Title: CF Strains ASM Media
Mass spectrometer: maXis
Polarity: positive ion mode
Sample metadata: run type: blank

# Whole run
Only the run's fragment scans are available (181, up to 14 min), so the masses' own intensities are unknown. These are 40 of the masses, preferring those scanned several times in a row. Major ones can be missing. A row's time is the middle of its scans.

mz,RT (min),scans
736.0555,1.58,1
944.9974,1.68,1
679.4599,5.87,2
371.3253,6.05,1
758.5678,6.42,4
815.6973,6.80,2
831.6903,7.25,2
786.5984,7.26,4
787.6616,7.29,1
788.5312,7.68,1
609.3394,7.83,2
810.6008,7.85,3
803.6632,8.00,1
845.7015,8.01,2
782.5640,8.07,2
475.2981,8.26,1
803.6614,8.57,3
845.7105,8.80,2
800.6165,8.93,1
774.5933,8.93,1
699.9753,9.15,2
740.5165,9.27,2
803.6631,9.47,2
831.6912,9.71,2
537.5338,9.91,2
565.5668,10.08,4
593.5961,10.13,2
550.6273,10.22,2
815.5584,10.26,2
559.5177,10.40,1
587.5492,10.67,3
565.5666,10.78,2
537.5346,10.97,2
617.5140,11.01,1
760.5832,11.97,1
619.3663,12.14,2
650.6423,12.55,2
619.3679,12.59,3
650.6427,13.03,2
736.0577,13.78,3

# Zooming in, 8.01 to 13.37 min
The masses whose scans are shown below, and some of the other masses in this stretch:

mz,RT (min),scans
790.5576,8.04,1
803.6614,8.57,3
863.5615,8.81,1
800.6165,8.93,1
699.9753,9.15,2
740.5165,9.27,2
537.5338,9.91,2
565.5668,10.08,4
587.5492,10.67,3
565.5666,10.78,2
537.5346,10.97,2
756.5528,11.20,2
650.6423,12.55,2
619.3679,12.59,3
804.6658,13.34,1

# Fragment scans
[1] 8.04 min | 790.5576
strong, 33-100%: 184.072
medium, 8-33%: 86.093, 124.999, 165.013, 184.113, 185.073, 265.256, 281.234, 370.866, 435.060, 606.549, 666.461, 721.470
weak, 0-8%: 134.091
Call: Likely the lipid PC 34:2;O2 (C42H80NO10P, [M+H]+).
Fragment ions: 124.999: C2H6O4P+; 184.113: C13H14N+; 606.549: C38H72NO4+

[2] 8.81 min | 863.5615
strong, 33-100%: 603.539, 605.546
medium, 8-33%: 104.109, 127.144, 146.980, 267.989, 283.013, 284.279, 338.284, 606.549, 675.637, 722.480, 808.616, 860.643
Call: Tentatively the lipid PI 36:2 (C45H83O13P, [M+H]+).

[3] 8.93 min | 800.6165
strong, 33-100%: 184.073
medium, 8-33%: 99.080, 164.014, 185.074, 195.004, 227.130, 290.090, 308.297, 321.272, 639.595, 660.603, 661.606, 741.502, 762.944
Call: Best ion formula, uncertain: C45H87NO8P+. Class: Glycerophospholipids.
Fragment ions: 99.080: C6H11O+; 195.004: C5H8O6P+; 308.297: C20H38NO+; 660.603: C39H83NO4P+

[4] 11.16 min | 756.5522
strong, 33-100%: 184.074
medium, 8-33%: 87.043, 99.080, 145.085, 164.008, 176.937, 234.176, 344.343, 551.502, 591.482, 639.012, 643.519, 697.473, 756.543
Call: Likely the lipid PC 34:3 (C42H78NO8P, [M+H]+).
Fragment ions: 87.043: C4H7O2+; 99.080: C6H11O+; 145.085: C7H13O3+; 551.502: C35H67O4+

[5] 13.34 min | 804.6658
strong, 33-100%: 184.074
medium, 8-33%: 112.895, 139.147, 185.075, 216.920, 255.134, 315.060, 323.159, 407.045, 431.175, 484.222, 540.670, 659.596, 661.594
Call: Tentatively the lipid SM 40:1;O3 (C45H91N2O7P, [M+H]+). What was isolated is the M+1 isotope of that ion.

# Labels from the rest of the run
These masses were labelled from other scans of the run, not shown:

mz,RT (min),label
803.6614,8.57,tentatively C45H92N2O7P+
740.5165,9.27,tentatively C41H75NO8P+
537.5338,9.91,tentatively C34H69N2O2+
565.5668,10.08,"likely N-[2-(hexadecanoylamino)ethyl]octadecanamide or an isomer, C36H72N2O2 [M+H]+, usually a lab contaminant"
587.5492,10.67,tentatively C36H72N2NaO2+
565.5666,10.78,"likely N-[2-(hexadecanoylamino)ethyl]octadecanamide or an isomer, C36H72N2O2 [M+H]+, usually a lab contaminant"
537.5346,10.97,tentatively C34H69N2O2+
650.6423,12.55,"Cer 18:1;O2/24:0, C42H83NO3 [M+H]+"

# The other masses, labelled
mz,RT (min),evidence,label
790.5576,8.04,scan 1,"likely PC 34:2;O2, C42H80NO10P [M+H]+"
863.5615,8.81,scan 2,"tentatively PI 36:2, C45H83O13P [M+H]+"
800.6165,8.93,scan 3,tentatively C45H87NO8P+
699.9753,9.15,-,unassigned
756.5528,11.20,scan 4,"likely PC 34:3, C42H78NO8P [M+H]+"
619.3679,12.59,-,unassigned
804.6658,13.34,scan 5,perhaps an isotope peak of C45H92N2O7P+